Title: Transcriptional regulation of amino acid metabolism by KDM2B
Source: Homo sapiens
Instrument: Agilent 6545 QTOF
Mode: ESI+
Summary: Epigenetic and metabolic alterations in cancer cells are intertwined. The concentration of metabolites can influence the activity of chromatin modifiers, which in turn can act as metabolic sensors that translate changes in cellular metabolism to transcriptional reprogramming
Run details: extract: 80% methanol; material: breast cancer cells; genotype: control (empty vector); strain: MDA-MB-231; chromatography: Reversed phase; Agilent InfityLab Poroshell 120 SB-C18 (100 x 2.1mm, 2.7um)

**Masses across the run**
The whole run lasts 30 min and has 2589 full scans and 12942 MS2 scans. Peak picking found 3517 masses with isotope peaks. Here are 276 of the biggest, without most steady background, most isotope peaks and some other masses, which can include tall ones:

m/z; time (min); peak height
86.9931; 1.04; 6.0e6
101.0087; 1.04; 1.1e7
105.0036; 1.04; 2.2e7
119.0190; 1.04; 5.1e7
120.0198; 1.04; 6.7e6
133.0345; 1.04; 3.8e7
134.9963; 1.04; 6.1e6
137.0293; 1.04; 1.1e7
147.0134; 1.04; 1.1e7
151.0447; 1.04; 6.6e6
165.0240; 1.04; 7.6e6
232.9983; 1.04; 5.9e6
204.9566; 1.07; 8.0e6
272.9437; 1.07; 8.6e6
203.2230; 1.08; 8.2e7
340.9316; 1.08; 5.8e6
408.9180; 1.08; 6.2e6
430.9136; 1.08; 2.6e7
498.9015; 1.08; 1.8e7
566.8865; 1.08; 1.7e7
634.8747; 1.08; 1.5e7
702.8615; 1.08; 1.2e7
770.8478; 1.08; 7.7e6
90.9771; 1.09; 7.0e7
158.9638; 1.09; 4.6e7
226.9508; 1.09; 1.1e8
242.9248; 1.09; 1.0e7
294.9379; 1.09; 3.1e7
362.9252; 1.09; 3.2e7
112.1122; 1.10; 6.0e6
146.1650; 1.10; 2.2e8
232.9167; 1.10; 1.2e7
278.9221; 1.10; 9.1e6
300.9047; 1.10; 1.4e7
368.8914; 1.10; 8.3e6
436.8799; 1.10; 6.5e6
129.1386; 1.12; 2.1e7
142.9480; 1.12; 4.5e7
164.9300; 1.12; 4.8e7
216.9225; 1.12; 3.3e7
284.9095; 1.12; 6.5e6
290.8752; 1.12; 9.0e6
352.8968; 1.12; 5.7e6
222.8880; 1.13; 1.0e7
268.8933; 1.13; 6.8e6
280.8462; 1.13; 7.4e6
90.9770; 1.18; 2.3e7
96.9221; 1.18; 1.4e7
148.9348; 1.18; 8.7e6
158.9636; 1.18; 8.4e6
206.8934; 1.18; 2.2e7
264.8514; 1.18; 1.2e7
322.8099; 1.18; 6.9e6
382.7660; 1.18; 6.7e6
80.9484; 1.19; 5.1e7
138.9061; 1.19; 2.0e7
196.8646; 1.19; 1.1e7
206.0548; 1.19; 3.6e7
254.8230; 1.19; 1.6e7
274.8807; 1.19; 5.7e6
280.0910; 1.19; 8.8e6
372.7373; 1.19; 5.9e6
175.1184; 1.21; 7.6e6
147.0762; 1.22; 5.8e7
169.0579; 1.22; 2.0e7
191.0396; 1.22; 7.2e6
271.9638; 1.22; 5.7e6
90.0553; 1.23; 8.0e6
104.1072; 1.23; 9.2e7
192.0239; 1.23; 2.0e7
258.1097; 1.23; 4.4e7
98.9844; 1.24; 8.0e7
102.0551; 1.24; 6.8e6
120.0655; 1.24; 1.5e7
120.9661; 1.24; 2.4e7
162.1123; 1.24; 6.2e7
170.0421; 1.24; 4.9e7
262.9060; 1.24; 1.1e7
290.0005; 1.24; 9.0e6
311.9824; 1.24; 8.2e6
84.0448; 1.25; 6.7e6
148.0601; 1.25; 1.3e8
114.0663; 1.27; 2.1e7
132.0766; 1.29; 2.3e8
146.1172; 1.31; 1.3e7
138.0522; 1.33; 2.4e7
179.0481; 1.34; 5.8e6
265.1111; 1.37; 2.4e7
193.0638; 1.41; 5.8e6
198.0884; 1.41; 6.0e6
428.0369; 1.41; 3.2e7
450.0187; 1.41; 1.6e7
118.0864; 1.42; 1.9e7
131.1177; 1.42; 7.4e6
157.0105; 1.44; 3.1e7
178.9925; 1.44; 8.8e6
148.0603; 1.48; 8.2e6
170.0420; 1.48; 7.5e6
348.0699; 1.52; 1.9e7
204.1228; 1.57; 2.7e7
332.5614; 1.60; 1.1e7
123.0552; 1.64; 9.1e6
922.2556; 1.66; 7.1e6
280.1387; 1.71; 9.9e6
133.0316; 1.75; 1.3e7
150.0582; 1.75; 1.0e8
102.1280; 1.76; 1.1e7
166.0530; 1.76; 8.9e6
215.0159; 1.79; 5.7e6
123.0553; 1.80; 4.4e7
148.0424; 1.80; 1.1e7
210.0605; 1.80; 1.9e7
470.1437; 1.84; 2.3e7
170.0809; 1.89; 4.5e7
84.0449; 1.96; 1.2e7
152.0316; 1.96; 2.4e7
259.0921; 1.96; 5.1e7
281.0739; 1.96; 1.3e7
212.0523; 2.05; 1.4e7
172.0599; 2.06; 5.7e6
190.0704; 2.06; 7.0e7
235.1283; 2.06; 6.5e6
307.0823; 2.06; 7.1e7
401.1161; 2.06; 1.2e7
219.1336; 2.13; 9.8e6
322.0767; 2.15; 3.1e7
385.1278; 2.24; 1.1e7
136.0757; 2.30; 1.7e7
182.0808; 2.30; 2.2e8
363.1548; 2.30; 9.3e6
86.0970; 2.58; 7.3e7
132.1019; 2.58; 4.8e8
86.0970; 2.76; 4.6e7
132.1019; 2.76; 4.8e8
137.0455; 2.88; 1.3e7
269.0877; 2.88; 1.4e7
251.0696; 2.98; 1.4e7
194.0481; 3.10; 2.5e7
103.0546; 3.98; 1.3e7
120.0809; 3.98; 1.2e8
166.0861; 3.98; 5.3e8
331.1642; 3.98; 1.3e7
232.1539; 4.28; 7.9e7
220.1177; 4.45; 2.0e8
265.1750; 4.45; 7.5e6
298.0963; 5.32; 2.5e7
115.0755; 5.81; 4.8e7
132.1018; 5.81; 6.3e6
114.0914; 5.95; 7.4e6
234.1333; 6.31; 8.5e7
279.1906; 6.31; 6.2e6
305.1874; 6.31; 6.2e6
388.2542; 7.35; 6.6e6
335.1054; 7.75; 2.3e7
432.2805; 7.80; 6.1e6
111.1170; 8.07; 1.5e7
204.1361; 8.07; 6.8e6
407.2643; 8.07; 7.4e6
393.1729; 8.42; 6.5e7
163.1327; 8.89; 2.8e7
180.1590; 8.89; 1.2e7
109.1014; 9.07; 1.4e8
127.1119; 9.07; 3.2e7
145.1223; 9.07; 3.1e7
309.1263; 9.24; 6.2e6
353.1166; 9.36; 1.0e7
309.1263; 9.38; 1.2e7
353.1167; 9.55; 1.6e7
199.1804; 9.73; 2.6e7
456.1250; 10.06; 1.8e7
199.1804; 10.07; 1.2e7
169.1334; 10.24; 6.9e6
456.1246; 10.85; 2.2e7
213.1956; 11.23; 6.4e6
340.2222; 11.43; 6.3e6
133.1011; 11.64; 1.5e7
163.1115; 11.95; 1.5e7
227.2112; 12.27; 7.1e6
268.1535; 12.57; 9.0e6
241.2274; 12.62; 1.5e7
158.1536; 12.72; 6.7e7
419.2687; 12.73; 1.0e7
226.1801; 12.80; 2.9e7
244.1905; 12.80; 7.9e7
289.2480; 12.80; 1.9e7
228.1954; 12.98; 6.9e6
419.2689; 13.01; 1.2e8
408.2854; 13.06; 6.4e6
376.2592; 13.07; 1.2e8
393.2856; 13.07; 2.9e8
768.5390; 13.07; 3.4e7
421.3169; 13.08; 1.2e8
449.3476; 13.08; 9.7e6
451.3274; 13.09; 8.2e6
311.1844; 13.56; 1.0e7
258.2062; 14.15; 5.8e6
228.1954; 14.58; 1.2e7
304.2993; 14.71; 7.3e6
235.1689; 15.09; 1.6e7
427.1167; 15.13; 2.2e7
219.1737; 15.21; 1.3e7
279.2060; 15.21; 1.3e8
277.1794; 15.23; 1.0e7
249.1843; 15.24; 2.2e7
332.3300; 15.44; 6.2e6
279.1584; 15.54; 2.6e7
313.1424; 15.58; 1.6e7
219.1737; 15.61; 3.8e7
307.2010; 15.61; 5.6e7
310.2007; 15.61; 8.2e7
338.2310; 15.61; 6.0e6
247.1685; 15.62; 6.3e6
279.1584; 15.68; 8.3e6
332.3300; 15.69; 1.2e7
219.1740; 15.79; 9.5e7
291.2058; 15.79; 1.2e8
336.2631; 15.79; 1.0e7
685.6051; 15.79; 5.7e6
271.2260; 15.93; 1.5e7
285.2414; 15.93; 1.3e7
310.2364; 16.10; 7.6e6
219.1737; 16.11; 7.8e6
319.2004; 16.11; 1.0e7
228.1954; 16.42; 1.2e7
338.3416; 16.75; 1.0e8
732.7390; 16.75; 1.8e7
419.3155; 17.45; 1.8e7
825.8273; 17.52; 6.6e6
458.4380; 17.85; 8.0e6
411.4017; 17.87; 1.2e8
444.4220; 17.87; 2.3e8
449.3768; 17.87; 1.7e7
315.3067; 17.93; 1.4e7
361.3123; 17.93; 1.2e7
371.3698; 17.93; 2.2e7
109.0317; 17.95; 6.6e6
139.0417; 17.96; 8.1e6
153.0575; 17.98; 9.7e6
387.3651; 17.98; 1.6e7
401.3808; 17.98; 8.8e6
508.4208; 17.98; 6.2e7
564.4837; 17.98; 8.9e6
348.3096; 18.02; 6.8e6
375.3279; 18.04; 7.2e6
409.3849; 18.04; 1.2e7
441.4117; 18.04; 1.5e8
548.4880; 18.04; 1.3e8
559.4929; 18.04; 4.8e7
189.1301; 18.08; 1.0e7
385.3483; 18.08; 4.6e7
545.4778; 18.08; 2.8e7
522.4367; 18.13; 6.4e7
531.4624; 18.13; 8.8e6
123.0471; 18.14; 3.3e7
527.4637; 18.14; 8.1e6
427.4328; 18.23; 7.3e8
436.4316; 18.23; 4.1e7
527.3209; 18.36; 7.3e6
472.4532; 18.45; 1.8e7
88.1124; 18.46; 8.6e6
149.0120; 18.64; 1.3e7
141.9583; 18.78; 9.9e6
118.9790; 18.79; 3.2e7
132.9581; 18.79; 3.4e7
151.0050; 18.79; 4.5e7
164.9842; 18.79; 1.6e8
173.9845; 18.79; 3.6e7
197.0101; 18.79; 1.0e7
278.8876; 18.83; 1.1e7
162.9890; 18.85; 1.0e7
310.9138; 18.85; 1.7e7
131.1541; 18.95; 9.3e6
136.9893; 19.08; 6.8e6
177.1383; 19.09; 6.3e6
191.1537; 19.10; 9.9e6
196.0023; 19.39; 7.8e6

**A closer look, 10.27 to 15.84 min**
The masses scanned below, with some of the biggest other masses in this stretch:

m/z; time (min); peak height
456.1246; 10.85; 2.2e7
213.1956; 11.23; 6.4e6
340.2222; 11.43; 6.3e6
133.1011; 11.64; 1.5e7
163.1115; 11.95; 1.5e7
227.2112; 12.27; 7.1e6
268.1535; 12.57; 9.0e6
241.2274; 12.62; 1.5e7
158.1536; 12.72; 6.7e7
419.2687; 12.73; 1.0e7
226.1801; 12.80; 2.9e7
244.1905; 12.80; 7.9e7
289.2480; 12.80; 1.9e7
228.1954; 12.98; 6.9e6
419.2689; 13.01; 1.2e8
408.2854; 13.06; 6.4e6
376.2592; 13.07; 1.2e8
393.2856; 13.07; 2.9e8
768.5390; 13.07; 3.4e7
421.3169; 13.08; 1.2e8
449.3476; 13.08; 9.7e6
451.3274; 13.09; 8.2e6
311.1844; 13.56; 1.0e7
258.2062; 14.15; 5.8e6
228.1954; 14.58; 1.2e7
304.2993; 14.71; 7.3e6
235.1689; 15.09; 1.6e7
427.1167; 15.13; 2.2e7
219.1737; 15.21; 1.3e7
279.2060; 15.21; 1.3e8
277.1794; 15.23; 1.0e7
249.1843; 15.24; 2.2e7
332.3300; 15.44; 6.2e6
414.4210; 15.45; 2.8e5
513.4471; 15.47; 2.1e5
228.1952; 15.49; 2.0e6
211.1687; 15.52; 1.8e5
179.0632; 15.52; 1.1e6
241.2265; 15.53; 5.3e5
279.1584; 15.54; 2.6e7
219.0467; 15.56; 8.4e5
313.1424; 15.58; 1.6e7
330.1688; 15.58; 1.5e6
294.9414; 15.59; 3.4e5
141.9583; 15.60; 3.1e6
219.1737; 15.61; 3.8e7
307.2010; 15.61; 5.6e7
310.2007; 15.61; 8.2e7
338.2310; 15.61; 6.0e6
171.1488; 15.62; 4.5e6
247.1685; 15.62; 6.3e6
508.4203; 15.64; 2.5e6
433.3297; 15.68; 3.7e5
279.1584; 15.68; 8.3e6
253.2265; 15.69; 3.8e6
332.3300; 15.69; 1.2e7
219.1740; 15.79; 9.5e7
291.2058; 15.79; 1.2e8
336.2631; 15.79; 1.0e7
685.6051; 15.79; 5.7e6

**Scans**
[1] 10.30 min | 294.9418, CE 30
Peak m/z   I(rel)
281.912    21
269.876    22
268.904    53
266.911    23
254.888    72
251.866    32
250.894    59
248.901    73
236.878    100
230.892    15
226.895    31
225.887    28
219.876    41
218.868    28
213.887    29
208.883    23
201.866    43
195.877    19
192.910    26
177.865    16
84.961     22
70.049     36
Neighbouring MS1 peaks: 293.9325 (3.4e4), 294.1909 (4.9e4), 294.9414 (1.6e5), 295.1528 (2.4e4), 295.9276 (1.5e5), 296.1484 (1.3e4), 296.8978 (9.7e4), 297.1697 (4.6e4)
Reads as salt cluster ion.

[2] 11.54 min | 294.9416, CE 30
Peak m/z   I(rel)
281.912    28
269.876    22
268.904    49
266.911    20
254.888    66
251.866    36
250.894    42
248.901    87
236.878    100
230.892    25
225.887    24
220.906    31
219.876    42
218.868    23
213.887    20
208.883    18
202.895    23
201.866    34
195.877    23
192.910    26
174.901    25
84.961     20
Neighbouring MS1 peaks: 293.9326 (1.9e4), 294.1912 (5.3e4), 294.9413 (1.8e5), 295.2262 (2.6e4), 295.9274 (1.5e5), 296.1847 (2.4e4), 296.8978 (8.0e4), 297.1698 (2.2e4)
Reads as salt cluster ion.

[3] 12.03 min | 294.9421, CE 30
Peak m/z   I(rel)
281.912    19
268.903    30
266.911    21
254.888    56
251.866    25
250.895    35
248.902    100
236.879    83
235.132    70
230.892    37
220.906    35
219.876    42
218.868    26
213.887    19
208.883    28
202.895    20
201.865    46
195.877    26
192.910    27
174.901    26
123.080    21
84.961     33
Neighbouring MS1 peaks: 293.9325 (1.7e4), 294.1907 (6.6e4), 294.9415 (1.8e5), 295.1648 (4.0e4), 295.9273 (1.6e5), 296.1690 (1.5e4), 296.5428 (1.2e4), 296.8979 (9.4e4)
Reads as salt cluster ion.

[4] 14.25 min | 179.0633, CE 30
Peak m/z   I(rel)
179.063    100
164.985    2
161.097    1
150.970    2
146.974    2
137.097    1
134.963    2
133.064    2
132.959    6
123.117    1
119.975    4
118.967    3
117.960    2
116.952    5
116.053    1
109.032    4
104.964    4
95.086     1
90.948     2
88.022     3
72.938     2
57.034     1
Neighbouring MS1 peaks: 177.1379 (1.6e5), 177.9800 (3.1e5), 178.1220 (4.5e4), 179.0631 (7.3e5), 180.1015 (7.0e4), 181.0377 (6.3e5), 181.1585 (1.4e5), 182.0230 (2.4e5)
No confident formula. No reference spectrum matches.

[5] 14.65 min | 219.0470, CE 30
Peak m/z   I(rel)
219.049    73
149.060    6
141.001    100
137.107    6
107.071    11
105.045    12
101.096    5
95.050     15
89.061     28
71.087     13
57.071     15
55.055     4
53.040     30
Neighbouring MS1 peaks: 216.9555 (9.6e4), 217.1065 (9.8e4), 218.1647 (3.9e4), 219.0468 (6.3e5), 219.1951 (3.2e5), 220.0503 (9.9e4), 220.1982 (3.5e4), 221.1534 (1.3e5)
Likely Diphenylsulfone, O=S(=O)(c1ccccc1)c1ccccc1 (C12H10O2S, [M+H]+).
Possible structures for C12H10O2S [M+H]+ (probability):
  Diphenylsulfone, O=S(=O)(c1ccccc1)c1ccccc1 (0.89)
  none of these (0.11)
Annotated peaks:
  53.040 C4H5+
  55.055 C4H7+
  95.050 C6H7O+
  141.001 C6H5O2S+ (C6H6 lost)
  149.060 C9H9O2+ (C3H2S lost)
  219.049 C12H11O2S+ (precursor)

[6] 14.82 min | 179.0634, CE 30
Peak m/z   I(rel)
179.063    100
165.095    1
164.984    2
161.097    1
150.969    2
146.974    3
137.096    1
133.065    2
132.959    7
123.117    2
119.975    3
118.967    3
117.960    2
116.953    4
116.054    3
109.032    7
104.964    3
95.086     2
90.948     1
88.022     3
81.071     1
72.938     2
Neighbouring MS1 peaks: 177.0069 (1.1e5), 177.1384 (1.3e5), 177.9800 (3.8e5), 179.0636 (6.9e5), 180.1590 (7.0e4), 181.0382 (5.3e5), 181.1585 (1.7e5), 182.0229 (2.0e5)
No confident formula. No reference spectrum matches.

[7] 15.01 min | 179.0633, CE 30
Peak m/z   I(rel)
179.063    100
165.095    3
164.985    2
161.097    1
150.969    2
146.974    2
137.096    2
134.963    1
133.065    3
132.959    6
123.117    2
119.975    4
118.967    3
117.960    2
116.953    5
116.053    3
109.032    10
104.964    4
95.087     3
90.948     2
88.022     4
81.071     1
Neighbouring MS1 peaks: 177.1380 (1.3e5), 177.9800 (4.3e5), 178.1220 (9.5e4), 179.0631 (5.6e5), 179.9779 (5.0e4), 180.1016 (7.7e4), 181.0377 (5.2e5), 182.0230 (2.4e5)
No confident formula. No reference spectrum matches.

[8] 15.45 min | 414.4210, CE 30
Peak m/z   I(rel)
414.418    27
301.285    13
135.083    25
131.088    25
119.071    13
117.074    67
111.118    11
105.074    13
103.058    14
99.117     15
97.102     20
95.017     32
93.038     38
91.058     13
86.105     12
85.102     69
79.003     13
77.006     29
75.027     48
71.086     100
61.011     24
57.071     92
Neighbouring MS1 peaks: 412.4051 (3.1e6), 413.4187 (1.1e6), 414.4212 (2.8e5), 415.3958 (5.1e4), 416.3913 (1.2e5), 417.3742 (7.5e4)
Low-mass fragments fit 119.071 C5H11O3+, 111.118 C8H15+, 99.117 C7H15+, 97.102 C7H13+, 85.102 C6H13+. No confident formula. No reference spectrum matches.

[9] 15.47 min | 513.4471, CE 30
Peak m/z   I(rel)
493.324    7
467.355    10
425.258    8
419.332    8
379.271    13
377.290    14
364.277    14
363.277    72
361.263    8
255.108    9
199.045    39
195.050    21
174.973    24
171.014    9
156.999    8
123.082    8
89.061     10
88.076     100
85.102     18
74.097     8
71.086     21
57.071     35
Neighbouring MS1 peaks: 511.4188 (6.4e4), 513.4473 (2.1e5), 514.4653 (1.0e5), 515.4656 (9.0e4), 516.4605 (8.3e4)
Low-mass fragments fit 89.061 C4H9O2+, 88.076 C4H10NO+, 85.102 C6H13+, 74.097 C4H12N+, 71.086 C5H11+. No confident formula. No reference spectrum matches.

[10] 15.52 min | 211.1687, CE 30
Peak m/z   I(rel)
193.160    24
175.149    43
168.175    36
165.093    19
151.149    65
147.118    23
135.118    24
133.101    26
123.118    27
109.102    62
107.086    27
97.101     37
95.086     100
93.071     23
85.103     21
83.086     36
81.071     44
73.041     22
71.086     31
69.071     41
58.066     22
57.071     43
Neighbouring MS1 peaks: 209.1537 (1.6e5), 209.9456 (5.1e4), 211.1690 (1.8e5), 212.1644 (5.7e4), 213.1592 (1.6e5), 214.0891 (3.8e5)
Composition C13H23O2+; not identified further.
Annotated peaks:
  57.071 C4H9+
  69.071 C5H9+
  71.086 C5H11+
  81.071 C6H9+
  83.086 C6H11+
  93.071 C7H9+
  95.086 C7H11+
  97.101 C7H13+
  107.086 C8H11+
  109.102 C8H13+
  123.118 C9H15+ (C4H8O2 lost)
  133.101 C10H13+
  135.118 C10H15+ (C3H8O2 lost)
  147.118 C11H15+
  151.149 C11H19+ (C2H4O2 lost)
  175.149 C13H19+ (2 H2O lost)
  193.160 C13H21O+ (H2O lost)

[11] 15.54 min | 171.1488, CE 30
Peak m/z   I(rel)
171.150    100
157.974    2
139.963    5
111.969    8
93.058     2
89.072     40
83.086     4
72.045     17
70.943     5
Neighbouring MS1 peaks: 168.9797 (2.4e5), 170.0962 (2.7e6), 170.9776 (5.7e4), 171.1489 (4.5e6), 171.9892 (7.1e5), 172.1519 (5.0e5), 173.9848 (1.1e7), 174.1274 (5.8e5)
Likely formula C9H18N2O ([M+H]+, ion C9H19N2O+).
Possible structures for C9H18N2O [M+H]+ (probability):
  3-Cyclohexyl-1,1-dimethylurea, CN(C)C(=O)NC1CCCCC1 (0.34)
  none of these (0.66)
Annotated peaks:
  72.045 C3H6NO+ (C6H13N lost)
  83.086 C6H11+ (C3H8N2O lost)
  89.072 C3H9N2O+ (C6H10 lost)
  171.150 C9H19N2O+ (precursor)

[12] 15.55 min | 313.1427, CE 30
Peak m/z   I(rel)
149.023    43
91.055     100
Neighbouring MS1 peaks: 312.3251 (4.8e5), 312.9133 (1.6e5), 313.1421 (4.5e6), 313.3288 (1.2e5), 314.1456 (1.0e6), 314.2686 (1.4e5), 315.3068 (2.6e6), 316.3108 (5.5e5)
Likely Benzyl butyl phthalate, CCCCOC(=O)c1ccccc1C(=O)OCc1ccccc1 or a close isomer (C19H20O4, [M+H]+). Likely class: Benzene and substituted derivatives.
Annotated peaks:
  91.055 C7H7+
  149.023 C8H5O3+

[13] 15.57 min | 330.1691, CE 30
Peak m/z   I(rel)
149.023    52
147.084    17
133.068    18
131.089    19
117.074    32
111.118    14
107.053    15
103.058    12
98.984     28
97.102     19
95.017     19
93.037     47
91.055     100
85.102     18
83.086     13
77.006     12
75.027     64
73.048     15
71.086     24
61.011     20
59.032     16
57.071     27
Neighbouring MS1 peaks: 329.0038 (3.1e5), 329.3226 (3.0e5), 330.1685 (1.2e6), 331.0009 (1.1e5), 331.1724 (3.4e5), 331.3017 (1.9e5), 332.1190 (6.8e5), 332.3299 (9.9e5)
Elutes with scan 12, and the two masses fit one molecule, C19H20O4, as [M+H]+ there and [M+NH4]+ here. [M+NH4]+ of C19H20O4; a weak lead is Benzyl butyl phthalate, CCCCOC(=O)c1ccccc1C(=O)OCc1ccccc1 or something close to it. Some main peaks are unassigned, so the spectrum may be mixed.

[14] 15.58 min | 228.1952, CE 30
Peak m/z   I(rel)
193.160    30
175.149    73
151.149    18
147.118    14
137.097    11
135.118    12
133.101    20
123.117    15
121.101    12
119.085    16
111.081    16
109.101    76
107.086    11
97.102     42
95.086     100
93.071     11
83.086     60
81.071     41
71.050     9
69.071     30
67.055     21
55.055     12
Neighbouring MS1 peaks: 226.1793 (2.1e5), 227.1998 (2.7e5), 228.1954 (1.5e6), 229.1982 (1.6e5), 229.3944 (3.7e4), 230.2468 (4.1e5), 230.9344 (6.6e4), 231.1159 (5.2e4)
Composition C13H26NO2+; not identified further.
Annotated peaks:
  55.055 C4H7+
  67.055 C5H7+
  69.071 C5H9+
  71.050 C4H7O+
  81.071 C6H9+
  83.086 C6H11+
  93.071 C7H9+
  95.086 C7H11+
  97.102 C7H13+
  107.086 C8H11+
  109.101 C8H13+
  111.081 C7H11O+
  119.085 C9H11+
  121.101 C9H13+
  123.117 C9H15+
  133.101 C10H13+
  135.118 C10H15+
  147.118 C11H15+
  151.149 C11H19+ (C2H7NO2 lost)
  175.149 C13H19+ (2 H2O + NH3 lost)
  193.160 C13H21O+ (H2O + NH3 lost)

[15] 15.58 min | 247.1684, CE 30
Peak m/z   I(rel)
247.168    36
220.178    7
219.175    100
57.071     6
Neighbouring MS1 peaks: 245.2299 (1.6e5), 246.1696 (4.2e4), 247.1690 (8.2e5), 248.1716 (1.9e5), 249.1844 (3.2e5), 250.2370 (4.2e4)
Composition C16H23O2+; not identified further.
Possible structures for C16H22O2 [M+H]+ (probability):
  CC(C)(C)c1cc(C=O)c(C(C)(C)C)cc1C=O (in silico) (0.11)
  none of these (0.89)
Annotated peaks:
  57.071 C4H9+
  219.175 C15H23O+ (CO lost)
  247.168 C16H23O2+ (precursor)

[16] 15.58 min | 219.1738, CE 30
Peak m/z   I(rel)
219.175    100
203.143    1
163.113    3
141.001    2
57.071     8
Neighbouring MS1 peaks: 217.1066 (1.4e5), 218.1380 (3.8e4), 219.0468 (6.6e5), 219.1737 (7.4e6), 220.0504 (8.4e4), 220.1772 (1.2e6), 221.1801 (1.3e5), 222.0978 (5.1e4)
Likely formula C15H22O ([M+H]+, ion C15H23O+).
Possible structures for C15H22O [M+H]+ (probability):
  3,5-Di-tert-butylbenzaldehyde, CC(C)(C)c1cc(C=O)cc(C(C)(C)C)c1 (0.20)
  none of these (0.80)
Annotated peaks:
  57.071 C4H9+
  163.113 C11H15O+ (C4H8 lost)
  219.175 C15H23O+ (precursor)

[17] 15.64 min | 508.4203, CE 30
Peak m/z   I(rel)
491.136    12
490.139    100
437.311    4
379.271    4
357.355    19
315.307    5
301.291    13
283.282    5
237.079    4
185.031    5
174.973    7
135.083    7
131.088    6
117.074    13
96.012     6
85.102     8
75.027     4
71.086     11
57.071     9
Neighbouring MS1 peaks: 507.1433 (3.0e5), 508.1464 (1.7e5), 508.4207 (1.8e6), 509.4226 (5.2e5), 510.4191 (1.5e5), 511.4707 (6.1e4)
Low-mass fragments fit 85.102 C6H13+, 71.086 C5H11+. No confident formula. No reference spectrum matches.

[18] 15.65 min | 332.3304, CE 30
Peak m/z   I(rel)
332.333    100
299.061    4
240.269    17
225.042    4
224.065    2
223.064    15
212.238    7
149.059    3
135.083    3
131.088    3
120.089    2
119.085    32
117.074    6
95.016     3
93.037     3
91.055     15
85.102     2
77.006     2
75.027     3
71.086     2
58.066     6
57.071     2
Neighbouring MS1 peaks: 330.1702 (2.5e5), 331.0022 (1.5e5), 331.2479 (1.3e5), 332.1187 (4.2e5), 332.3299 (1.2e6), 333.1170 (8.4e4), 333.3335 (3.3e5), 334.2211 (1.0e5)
Likely formula C23H42N ([M]+, ion C23H42N+).
Annotated peaks:
  57.071 C4H9+
  58.066 C3H8N+
  71.086 C5H11+
  85.102 C6H13+
  91.055 C7H7+
  119.085 C9H11+
  212.238 C14H30N+
  240.269 C16H34N+ (C7H8 lost)
  332.333 C23H42N+ (precursor)

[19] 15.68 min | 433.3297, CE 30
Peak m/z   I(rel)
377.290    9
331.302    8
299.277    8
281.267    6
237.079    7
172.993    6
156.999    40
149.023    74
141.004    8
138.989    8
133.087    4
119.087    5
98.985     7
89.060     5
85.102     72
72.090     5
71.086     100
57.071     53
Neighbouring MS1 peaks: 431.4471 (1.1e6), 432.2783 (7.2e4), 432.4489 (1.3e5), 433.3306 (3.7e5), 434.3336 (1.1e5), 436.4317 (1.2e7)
Ion formula probably C27H45O4+.
Annotated peaks:
  57.071 C4H9+
  71.086 C5H11+
  85.102 C6H13+
  119.087 C9H11+
  149.023 C8H5O3+
  331.302 C23H39O+

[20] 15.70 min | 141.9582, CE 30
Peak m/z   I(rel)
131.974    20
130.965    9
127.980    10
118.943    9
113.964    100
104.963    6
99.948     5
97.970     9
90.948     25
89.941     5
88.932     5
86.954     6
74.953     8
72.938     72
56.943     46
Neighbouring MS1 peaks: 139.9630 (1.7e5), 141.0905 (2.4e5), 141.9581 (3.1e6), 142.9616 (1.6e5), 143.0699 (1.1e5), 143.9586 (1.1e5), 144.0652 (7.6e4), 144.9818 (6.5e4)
Reads as inorganic or metal-containing ion.

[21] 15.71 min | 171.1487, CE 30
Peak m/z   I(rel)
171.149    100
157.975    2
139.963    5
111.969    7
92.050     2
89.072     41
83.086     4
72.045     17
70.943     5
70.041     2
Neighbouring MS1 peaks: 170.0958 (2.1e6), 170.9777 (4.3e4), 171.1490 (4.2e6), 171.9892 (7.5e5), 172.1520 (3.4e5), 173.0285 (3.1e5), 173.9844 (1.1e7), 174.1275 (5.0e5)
Likely formula C9H18N2O ([M+H]+, ion C9H19N2O+).
Possible structures for C9H18N2O [M+H]+ (probability):
  3-Cyclohexyl-1,1-dimethylurea, CN(C)C(=O)NC1CCCCC1 (0.34)
  none of these (0.66)
Annotated peaks:
  72.045 C3H6NO+ (C6H13N lost)
  83.086 C6H11+ (C3H8N2O lost)
  89.072 C3H9N2O+ (C6H10 lost)
  92.050 C6H6N+
  171.149 C9H19N2O+ (precursor)

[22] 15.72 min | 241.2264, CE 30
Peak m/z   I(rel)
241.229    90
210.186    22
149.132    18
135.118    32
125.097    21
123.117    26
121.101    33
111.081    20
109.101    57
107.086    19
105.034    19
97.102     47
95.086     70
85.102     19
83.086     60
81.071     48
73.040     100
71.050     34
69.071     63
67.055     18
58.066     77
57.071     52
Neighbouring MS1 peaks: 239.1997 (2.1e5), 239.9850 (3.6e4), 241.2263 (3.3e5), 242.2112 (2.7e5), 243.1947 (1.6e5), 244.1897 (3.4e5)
Ion formula probably C14H29N2O+.
Annotated peaks:
  57.071 C4H9+
  58.066 C3H8N+
  67.055 C5H7+
  69.071 C5H9+
  71.050 C4H7O+
  73.040 C2H5N2O+
  81.071 C6H9+
  83.086 C6H11+
  85.102 C6H13+
  95.086 C7H11+
  97.102 C7H13+
  107.086 C8H11+
  109.101 C8H13+
  111.081 C7H11O+
  121.101 C9H13+
  123.117 C9H15+
  125.097 C8H13O+
  149.132 C11H17+
  210.186 C13H24NO+ (CH5N lost)
  241.229 C14H29N2O+ (precursor)

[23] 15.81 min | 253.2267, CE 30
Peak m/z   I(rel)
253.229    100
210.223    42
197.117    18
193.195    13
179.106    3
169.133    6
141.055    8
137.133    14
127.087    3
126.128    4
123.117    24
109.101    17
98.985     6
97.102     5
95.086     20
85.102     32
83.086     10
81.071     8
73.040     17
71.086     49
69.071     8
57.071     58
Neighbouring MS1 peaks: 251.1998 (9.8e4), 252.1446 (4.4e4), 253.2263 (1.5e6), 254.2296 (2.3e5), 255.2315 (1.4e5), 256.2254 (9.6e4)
Composition C15H29N2O+; not identified further. Another ion of the same compound would help confirm this.
Annotated peaks:
  57.071 C4H9+
  69.071 C5H9+
  71.086 C5H11+
  73.040 C2H5N2O+
  81.071 C6H9+
  83.086 C6H11+
  85.102 C6H13+
  95.086 C7H11+
  97.102 C7H13+
  109.101 C8H13+
  123.117 C9H15+
  126.128 C8H16N+
  127.087 C6H11N2O+
  137.133 C10H17+
  193.195 C14H25+ (CH4N2O lost)
  210.223 C14H28N+ (HNCO lost)
  253.229 C15H29N2O+ (precursor)

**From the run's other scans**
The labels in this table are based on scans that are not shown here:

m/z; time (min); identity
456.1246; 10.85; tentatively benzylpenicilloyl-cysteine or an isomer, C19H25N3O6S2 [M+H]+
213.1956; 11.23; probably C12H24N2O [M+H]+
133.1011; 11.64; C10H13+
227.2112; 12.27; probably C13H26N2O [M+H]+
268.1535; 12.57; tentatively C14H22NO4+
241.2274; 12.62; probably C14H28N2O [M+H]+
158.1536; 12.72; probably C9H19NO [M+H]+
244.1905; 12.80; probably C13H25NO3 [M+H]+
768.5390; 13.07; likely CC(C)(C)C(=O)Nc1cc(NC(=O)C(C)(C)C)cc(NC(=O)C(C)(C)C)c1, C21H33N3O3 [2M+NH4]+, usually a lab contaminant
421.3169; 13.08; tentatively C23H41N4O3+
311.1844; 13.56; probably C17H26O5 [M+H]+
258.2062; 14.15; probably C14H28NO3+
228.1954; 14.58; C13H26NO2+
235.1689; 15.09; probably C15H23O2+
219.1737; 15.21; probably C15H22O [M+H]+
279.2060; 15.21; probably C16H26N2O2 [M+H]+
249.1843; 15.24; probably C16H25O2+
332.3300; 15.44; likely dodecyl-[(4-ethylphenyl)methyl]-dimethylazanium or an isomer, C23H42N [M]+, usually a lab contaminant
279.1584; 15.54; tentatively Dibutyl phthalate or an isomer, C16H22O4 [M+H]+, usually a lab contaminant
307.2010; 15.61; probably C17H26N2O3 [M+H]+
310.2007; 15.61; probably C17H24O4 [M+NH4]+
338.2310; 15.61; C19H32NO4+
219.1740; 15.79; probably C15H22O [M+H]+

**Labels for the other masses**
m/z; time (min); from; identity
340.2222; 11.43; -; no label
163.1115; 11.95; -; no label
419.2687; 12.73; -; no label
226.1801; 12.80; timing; probably [M+H-H2O]+ of the molecule that gives 244.1905 (C13H25NO3)
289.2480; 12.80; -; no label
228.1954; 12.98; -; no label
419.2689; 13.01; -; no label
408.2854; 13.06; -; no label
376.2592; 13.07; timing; probably [M+H]+ of the molecule that gives 768.5390 (C21H33N3O3), usually a lab contaminant
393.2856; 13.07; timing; probably [M+NH4]+ of the molecule that gives 768.5390 (C21H33N3O3), usually a lab contaminant
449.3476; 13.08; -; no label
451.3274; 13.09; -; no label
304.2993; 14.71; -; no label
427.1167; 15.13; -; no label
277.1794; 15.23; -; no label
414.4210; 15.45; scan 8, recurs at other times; no label (perhaps background, or a peak's tail)
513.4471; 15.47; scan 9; no label
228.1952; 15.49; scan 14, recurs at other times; C13H26NO2+ (perhaps background, or a peak's tail)
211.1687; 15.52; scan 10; C13H23O2+
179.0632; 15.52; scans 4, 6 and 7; no label
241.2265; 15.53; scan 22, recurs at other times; tentatively C14H29N2O+ (perhaps background, or a peak's tail)
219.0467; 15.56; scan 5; likely Diphenylsulfone, C12H10O2S [M+H]+, usually a lab contaminant
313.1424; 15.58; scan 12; likely Benzyl butyl phthalate or an isomer, C19H20O4 [M+H]+, usually a lab contaminant
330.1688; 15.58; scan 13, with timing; probably [M+NH4]+ of the molecule that gives 313.1424 (likely Benzyl butyl phthalate or an isomer), usually a lab contaminant
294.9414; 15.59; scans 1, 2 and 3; probably a salt cluster ion
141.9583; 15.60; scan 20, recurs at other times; probably an inorganic or metal-containing ion (perhaps background, or a peak's tail)
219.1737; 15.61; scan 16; probably C15H22O [M+H]+
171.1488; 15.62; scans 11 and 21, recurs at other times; probably C9H18N2O [M+H]+ (perhaps background, or a peak's tail)
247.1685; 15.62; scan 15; C16H23O2+
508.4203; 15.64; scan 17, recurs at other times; no label (perhaps background, or a peak's tail)
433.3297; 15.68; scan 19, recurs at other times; tentatively C27H45O4+ (perhaps background, or a peak's tail)
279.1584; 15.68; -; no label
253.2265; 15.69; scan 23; probably C15H29N2O+
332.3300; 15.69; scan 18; probably C23H42N [M]+
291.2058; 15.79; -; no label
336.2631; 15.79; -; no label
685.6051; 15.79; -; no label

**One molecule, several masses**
- At 12.80 min, 2 masses probably come from one molecule, C13H25NO3: 244.1905 [M+H]+ and 226.1801 [M+H-H2O]+.
- At 13.07 min, 3 masses probably come from one molecule, likely CC(C)(C)C(=O)Nc1cc(NC(=O)C(C)(C)C)cc(NC(=O)C(C)(C)C)c1 (C21H33N3O3), usually a lab contaminant: 768.5390 [2M+NH4]+, 376.2592 [M+H]+ and 393.2856 [M+NH4]+.
- At 15.58 min, 2 masses probably come from one molecule, likely Benzyl butyl phthalate or an isomer (C19H20O4), usually a lab contaminant: 313.1424 [M+H]+ and 330.1688 [M+NH4]+.